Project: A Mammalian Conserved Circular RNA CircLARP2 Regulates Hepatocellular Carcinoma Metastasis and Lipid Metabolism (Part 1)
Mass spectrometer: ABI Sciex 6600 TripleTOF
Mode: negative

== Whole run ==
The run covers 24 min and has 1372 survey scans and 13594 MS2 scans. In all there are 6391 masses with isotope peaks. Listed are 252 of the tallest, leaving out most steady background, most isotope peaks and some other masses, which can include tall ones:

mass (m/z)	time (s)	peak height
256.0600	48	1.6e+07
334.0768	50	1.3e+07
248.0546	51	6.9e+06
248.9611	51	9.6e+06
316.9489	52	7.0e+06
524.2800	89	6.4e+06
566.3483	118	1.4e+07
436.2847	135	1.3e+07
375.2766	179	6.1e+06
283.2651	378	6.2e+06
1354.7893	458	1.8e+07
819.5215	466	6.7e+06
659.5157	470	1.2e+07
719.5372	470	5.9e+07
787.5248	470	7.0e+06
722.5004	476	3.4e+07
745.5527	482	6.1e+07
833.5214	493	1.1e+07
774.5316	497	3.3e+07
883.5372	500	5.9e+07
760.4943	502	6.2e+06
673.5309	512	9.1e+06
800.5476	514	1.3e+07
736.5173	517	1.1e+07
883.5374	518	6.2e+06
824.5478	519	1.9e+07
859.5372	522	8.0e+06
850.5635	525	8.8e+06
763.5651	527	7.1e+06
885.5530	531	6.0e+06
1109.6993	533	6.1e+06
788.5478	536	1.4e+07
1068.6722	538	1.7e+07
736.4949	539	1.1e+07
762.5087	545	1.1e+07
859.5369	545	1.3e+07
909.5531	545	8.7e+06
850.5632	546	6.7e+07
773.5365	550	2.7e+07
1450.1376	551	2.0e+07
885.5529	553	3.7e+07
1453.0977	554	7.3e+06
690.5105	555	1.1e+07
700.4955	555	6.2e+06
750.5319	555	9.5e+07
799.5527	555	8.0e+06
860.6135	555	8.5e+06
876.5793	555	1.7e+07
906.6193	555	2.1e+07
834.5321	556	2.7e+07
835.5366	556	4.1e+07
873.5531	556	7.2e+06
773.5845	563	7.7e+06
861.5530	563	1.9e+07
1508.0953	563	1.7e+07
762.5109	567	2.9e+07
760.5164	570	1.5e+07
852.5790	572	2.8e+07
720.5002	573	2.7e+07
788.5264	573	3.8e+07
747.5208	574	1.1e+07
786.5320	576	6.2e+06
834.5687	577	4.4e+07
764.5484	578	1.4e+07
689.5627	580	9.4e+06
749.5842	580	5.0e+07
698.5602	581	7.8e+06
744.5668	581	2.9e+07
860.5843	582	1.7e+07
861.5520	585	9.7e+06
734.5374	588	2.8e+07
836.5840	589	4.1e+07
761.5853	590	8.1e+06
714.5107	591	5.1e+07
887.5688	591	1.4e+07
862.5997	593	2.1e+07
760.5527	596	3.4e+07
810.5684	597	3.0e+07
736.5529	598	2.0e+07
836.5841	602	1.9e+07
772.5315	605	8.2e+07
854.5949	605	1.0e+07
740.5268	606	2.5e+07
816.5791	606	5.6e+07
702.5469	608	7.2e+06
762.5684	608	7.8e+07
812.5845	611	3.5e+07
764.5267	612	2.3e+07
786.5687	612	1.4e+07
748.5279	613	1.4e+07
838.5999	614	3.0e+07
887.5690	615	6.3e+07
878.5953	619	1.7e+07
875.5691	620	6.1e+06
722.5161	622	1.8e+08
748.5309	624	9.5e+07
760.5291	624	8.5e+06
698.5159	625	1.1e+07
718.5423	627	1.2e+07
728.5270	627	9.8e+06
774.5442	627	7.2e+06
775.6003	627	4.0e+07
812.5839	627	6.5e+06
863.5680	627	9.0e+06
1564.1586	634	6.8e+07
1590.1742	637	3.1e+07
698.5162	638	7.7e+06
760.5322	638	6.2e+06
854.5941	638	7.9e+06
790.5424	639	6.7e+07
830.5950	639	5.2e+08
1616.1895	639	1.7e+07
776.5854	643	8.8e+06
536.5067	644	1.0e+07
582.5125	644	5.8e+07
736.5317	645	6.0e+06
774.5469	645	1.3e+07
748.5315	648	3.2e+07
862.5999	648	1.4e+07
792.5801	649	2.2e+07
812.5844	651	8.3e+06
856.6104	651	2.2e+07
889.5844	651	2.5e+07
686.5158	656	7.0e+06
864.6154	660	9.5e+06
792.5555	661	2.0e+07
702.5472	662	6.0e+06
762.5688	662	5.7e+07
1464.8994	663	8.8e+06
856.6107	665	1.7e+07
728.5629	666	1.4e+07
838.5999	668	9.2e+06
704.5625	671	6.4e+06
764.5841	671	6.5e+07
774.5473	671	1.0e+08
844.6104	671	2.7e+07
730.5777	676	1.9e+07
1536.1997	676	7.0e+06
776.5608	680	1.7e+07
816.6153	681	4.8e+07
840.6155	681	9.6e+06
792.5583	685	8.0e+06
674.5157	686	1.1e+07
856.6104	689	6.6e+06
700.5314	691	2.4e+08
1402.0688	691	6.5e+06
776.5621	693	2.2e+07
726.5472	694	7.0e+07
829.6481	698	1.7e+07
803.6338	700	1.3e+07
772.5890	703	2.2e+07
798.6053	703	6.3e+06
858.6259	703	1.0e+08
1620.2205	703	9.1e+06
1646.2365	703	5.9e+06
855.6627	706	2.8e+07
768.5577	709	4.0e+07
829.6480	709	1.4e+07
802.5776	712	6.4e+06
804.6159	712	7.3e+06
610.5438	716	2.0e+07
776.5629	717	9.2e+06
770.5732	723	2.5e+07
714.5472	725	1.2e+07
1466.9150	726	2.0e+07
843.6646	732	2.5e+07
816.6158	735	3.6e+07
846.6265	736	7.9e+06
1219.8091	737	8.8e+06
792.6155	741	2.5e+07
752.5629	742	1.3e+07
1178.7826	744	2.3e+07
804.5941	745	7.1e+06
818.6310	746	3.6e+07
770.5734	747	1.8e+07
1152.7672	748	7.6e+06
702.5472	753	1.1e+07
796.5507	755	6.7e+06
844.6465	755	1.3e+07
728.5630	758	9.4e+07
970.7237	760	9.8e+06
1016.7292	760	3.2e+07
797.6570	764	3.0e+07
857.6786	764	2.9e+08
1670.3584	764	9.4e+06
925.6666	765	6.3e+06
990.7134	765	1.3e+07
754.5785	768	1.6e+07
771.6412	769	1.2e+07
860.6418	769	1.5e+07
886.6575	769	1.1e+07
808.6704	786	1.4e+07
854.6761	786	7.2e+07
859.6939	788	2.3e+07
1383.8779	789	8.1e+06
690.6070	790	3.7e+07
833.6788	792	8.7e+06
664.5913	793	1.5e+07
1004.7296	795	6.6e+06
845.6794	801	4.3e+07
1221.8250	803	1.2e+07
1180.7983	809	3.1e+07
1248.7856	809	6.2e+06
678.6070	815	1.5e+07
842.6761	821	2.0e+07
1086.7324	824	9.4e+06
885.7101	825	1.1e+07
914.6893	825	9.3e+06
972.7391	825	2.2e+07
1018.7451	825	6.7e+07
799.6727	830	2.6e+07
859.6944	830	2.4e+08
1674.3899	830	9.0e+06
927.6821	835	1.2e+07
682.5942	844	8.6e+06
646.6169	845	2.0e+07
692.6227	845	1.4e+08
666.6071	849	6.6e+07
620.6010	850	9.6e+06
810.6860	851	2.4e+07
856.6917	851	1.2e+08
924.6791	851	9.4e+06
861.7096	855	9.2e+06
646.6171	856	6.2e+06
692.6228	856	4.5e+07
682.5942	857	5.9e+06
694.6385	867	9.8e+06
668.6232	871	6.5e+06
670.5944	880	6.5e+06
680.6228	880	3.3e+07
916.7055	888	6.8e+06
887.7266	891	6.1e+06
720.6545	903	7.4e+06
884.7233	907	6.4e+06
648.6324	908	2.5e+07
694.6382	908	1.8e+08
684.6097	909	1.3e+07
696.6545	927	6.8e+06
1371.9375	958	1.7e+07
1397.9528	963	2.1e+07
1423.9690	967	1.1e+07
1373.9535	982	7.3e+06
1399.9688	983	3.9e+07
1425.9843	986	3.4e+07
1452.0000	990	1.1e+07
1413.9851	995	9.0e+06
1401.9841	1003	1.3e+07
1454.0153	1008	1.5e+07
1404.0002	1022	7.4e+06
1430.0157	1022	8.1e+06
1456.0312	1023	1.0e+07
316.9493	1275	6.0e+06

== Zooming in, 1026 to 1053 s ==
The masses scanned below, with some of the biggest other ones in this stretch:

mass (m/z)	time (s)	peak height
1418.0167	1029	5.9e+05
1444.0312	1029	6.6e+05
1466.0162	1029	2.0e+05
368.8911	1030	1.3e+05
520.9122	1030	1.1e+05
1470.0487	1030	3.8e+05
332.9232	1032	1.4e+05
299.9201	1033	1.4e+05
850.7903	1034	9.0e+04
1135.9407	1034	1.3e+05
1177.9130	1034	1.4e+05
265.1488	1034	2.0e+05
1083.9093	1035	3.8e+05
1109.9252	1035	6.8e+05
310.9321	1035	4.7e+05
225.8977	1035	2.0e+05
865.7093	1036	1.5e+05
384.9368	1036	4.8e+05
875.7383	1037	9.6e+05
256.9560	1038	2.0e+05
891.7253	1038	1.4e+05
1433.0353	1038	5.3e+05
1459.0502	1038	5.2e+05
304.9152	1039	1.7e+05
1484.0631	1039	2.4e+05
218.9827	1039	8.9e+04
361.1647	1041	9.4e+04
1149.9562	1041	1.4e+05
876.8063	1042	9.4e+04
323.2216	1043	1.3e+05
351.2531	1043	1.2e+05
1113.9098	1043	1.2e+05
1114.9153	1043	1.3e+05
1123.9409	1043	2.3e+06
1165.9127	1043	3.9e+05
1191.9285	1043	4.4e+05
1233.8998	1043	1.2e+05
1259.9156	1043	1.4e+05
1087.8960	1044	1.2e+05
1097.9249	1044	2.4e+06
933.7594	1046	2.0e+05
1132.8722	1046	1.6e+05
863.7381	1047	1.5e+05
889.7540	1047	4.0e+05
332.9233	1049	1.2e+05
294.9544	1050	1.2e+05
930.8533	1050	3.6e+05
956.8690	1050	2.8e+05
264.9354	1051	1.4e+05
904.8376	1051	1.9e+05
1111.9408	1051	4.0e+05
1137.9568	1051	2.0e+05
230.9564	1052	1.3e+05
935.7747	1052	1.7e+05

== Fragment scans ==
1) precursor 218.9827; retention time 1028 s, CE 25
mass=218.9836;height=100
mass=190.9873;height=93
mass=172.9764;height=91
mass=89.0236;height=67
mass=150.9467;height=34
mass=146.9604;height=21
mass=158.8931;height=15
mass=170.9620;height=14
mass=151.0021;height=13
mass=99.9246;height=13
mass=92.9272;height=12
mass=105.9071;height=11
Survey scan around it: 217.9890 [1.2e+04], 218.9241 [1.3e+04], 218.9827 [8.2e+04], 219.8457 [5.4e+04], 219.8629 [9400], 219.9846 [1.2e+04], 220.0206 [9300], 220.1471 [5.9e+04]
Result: Reads as inorganic or metal-containing ion. Estimated probability 0.80.

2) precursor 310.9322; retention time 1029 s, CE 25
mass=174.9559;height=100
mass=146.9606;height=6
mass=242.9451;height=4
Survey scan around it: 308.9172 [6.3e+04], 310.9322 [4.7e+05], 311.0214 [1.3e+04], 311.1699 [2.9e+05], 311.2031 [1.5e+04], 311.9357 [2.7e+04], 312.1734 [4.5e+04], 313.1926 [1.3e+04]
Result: Reads as inorganic or metal-containing ion. Estimated probability 0.80.

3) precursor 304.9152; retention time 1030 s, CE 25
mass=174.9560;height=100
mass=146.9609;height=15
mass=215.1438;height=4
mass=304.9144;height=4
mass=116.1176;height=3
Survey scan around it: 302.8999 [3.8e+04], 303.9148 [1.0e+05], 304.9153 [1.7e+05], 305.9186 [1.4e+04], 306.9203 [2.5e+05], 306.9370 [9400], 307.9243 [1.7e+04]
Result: Reads as inorganic or metal-containing ion. Estimated probability 0.65.

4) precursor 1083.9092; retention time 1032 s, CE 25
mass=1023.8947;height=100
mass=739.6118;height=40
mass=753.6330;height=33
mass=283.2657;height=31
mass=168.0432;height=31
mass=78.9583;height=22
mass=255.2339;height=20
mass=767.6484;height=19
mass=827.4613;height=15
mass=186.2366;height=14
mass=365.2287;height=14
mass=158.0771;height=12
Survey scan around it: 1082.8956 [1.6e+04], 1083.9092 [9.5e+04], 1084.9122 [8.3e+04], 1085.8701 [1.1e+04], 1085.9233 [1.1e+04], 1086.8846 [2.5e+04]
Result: Likely formula C62H123N2O7P ([M+HCOO]-, ion C63H124N2O9P-).

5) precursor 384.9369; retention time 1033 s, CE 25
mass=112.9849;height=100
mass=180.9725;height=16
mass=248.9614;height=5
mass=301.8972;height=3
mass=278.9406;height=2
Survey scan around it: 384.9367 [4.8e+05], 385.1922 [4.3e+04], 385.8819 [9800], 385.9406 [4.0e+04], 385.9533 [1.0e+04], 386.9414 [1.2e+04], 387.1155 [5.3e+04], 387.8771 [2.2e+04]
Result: Reads as salt cluster ion (C6O6F9Na2-). Estimated probability 0.96.

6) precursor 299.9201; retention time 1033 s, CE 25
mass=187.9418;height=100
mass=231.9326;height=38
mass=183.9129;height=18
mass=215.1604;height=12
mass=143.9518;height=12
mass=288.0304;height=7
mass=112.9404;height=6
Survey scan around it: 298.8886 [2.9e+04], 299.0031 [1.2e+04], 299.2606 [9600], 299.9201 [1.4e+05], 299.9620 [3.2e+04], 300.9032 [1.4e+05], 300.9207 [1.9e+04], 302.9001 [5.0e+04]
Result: Reads as inorganic or metal-containing ion. Estimated probability 0.80.

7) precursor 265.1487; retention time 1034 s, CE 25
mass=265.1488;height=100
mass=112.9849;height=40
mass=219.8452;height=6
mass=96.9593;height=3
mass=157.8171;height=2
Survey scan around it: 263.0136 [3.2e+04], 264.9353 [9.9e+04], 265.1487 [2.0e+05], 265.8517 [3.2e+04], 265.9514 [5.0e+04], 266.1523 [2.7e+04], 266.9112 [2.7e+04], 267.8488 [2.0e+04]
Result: Best ion formula, uncertain: C12H25O4S-.

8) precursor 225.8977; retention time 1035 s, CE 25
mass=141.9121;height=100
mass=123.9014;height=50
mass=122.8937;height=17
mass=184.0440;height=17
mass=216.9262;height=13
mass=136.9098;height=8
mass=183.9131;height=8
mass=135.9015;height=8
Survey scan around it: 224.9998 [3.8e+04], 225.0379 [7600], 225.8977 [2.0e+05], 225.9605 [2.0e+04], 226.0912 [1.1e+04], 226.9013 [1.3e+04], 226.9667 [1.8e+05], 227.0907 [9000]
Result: Reads as inorganic or metal-containing ion. Estimated probability 0.80.

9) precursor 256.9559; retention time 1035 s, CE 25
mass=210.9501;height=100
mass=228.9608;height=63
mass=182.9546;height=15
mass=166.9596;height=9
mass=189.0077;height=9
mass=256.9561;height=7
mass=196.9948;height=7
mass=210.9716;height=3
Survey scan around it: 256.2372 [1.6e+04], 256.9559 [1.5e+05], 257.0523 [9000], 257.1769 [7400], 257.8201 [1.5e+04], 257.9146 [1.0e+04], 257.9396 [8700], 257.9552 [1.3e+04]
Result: Reads as inorganic or metal-containing ion. Estimated probability 0.80.

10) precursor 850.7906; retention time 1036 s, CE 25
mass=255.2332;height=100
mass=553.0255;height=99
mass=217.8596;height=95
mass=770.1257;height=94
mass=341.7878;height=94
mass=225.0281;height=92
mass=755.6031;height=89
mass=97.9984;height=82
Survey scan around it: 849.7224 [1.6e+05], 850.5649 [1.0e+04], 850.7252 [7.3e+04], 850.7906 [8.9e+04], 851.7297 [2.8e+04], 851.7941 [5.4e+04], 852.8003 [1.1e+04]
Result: Best ion formula, uncertain: C53H104NO6-. A better scan would help confirm this. Much of the strong signal is not assigned to this ion.

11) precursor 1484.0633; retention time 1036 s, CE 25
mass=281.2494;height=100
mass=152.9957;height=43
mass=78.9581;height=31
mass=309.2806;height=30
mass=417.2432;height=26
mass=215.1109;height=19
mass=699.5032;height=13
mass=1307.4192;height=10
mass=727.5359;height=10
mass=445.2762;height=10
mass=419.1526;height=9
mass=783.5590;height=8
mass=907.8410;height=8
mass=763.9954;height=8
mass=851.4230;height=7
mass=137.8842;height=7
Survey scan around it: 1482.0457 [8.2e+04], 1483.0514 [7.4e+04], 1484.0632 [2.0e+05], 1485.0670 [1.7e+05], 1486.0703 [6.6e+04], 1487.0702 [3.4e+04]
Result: Likely formula C83H154O17P2 ([M-H]-, ion C83H153O17P2-). Estimated probability 0.71. Likely class: Glycerophospholipids.
Peak formulas, by exact mass:
152.9957: C3H6O5P-
281.2494: C18H33O2-
309.2806: C20H37O2-
417.2432: C21H38O6P-
445.2762: C30H37O3-

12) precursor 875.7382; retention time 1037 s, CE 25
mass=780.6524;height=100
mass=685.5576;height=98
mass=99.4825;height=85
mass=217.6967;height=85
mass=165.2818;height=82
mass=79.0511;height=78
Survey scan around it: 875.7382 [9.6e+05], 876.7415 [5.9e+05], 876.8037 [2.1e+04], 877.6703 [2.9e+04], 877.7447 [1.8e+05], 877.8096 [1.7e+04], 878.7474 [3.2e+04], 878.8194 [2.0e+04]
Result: Best ion formula, uncertain: C54H99O8-.

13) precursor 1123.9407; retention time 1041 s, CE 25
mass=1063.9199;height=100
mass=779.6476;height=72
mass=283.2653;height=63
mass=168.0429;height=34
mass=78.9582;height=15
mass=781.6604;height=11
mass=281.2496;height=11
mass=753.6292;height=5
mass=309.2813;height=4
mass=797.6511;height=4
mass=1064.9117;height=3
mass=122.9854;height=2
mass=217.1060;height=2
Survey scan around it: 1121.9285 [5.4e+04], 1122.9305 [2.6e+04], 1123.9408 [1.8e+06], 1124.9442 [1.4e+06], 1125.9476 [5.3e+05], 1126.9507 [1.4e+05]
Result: Best ion formula, uncertain: C66H128N2O9P-. Estimated probability 0.67.
Peak formulas, by exact mass:
168.0429: C4H11NO4P-
281.2496: C18H33O2-
283.2653: C18H35O2-
779.6476: C46H88N2O5P-
1063.9199: C64H124N2O7P- loss of C2H4O2
Possible structures for C65H127N2O7P [M+HCOO]- (probability):
11% CCCCCCCCC=CCCCCCCCCCCCCCC(=O)NC(COP(=O)([O-])OCC[N+](C)(C)C)C(C=CCCCCCCCCCCCCC)OC(=O)CCCCCCCCCCCCCCCCC
8% CCCCCCCCC=CCCCCCCCCCCCCCCCC(=O)NC(COP(=O)([O-])OCC[N+](C)(C)C)C(C=CCCCCCCCCCCC)OC(=O)CCCCCCCCCCCCCCCCC
81% something else

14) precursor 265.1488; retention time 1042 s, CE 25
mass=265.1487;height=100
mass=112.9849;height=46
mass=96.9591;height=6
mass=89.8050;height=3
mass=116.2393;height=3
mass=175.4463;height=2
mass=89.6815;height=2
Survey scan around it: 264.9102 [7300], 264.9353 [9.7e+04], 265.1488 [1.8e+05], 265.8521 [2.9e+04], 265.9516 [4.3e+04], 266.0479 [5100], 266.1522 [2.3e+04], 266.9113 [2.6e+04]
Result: Best ion formula, uncertain: C12H25O4S-.

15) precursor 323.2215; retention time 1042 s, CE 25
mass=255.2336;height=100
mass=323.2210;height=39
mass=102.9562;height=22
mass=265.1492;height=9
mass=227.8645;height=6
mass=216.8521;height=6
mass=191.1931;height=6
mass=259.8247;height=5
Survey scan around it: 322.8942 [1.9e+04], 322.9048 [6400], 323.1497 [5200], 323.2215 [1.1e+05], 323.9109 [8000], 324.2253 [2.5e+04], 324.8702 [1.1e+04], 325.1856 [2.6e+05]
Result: Best ion formula, uncertain: C17H32NaO4-. This ion alone may not settle the call. Estimated probability 0.87.
Peak formulas, by exact mass:
255.2336: C16H31O2- loss of CHNaO2
323.2210: C17H32NaO4- precursor

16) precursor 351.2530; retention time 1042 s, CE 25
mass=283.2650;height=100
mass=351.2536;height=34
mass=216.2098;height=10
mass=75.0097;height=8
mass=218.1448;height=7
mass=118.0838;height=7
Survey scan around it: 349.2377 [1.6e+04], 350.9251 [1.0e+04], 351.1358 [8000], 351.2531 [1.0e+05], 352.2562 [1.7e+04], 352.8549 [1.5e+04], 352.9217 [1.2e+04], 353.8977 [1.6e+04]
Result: Best ion formula, uncertain: C19H36NaO4-. This ion alone may not settle the call. Estimated probability 0.74.
Peak formulas, by exact mass:
75.0097: C2H3O3-
283.2650: C18H35O2- loss of CHNaO2
351.2536: C19H36NaO4- precursor

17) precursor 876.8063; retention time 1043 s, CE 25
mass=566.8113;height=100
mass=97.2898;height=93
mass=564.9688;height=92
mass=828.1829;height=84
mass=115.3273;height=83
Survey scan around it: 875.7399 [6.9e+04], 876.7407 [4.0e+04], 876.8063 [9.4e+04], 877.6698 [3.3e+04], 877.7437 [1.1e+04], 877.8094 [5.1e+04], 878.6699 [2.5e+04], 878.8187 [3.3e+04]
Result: Best ion formula, uncertain: C55H106NO6-. A better scan would help confirm this. Much of the strong signal is not assigned to this ion.

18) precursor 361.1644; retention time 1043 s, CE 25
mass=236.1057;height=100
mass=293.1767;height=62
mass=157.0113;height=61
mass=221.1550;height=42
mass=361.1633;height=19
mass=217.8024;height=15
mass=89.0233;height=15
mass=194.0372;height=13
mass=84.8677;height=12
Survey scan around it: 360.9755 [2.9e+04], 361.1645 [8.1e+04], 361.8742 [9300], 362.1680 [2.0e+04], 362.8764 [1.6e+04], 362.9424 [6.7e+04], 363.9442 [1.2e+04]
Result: Likely formula C17H26O4 ([M-H+HCOONa]-, ion C18H26NaO6-). This ion alone may not settle the call. Estimated probability 0.91.
Peak formulas, by exact mass:
221.1550: C14H21O2-
236.1057: C13H16O4-•
293.1767: C17H25O4- loss of CHNaO2
361.1633: C18H26NaO6- precursor

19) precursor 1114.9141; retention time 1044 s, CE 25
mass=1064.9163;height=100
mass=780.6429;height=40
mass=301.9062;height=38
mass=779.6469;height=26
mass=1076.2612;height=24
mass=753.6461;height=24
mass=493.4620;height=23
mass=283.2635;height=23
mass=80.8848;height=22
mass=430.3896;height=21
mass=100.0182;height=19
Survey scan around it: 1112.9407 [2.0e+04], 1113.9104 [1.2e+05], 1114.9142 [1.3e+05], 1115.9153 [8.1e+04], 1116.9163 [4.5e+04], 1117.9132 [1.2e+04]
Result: Best ion formula, uncertain: C72H121O8-. What was isolated is the M+1 isotope of that ion.

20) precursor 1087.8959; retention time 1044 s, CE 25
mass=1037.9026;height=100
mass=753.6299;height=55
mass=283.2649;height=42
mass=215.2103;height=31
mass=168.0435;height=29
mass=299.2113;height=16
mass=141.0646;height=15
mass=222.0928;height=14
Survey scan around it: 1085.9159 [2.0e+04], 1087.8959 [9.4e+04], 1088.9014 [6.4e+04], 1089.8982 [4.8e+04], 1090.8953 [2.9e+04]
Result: Best ion formula, uncertain: C70H119O8-. A better scan would help confirm this. Much of the strong signal is not assigned to this ion.

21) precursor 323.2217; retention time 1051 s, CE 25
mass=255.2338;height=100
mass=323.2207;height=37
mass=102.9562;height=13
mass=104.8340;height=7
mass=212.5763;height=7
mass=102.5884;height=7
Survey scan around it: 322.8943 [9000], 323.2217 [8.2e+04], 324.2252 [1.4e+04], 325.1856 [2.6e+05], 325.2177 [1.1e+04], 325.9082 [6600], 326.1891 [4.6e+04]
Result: Best ion formula, uncertain: C17H32NaO4-. This ion alone may not settle the call. Estimated probability 0.74.
Peak formulas, by exact mass:
255.2338: C16H31O2- loss of CHNaO2
323.2207: C17H32NaO4- precursor

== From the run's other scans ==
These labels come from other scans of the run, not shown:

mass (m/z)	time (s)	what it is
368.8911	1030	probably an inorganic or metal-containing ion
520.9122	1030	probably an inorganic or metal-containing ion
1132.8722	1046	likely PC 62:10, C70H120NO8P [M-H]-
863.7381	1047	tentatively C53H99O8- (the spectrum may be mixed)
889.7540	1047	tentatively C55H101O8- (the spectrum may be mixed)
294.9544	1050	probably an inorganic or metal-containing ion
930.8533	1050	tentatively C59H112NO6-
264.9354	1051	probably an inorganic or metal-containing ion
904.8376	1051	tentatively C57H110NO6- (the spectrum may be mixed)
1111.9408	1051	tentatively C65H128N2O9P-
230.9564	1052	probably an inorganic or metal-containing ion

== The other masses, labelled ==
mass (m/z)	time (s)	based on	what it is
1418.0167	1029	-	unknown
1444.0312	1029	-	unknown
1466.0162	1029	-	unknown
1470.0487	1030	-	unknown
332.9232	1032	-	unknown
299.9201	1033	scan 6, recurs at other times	probably an inorganic or metal-containing ion (perhaps background, or a peak's tail)
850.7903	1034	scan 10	tentatively C53H104NO6- (the spectrum may be mixed)
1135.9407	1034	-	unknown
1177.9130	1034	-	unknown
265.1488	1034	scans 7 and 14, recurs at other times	tentatively C12H25O4S- (perhaps background, or a peak's tail)
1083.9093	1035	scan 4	probably C62H123N2O7P [M+HCOO]-
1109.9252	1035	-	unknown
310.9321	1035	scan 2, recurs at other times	probably an inorganic or metal-containing ion (perhaps background, or a peak's tail)
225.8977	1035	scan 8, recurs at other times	probably an inorganic or metal-containing ion (perhaps background, or a peak's tail)
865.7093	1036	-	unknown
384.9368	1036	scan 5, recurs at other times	probably a salt cluster ion (perhaps background, or a peak's tail)
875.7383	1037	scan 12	tentatively C54H99O8-
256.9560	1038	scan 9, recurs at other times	probably an inorganic or metal-containing ion (perhaps background, or a peak's tail)
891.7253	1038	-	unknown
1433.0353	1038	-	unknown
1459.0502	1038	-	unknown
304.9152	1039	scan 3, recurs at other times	probably an inorganic or metal-containing ion (perhaps background, or a peak's tail)
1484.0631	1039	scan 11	probably C83H154O17P2 [M-H]-
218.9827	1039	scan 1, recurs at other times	probably an inorganic or metal-containing ion (perhaps background, or a peak's tail)
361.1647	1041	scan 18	probably C17H26O4 [M-H+HCOONa]-
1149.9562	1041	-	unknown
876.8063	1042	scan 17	tentatively C55H106NO6- (the spectrum may be mixed)
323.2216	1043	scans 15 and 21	tentatively C17H32NaO4-
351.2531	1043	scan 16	tentatively C19H36NaO4-
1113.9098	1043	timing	probably [M+Cl]- of the molecule that gives 1123.9409 (tentatively C65H127N2O7P)
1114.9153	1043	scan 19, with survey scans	probably an isotope peak of 1113.9098
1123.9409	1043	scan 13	tentatively C66H128N2O9P-, which with 1113.9098 and 1191.9285 fits [M+HCOO]- of C65H127N2O7P
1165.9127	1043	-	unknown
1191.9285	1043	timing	probably [M+HCOO+HCOONa]- of the molecule that gives 1123.9409 (tentatively C65H127N2O7P)
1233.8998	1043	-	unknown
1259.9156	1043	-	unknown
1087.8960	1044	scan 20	tentatively C70H119O8- (the spectrum may be mixed)
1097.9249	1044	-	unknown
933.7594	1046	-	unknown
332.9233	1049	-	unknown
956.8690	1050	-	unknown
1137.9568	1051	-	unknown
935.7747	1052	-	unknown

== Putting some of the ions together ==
- At 1043 s, 3 masses probably come from one molecule, C65H127N2O7P: 1123.9409 [M+HCOO]-, 1113.9098 [M+Cl]- and 1191.9285 [M+HCOO+HCOONa]-.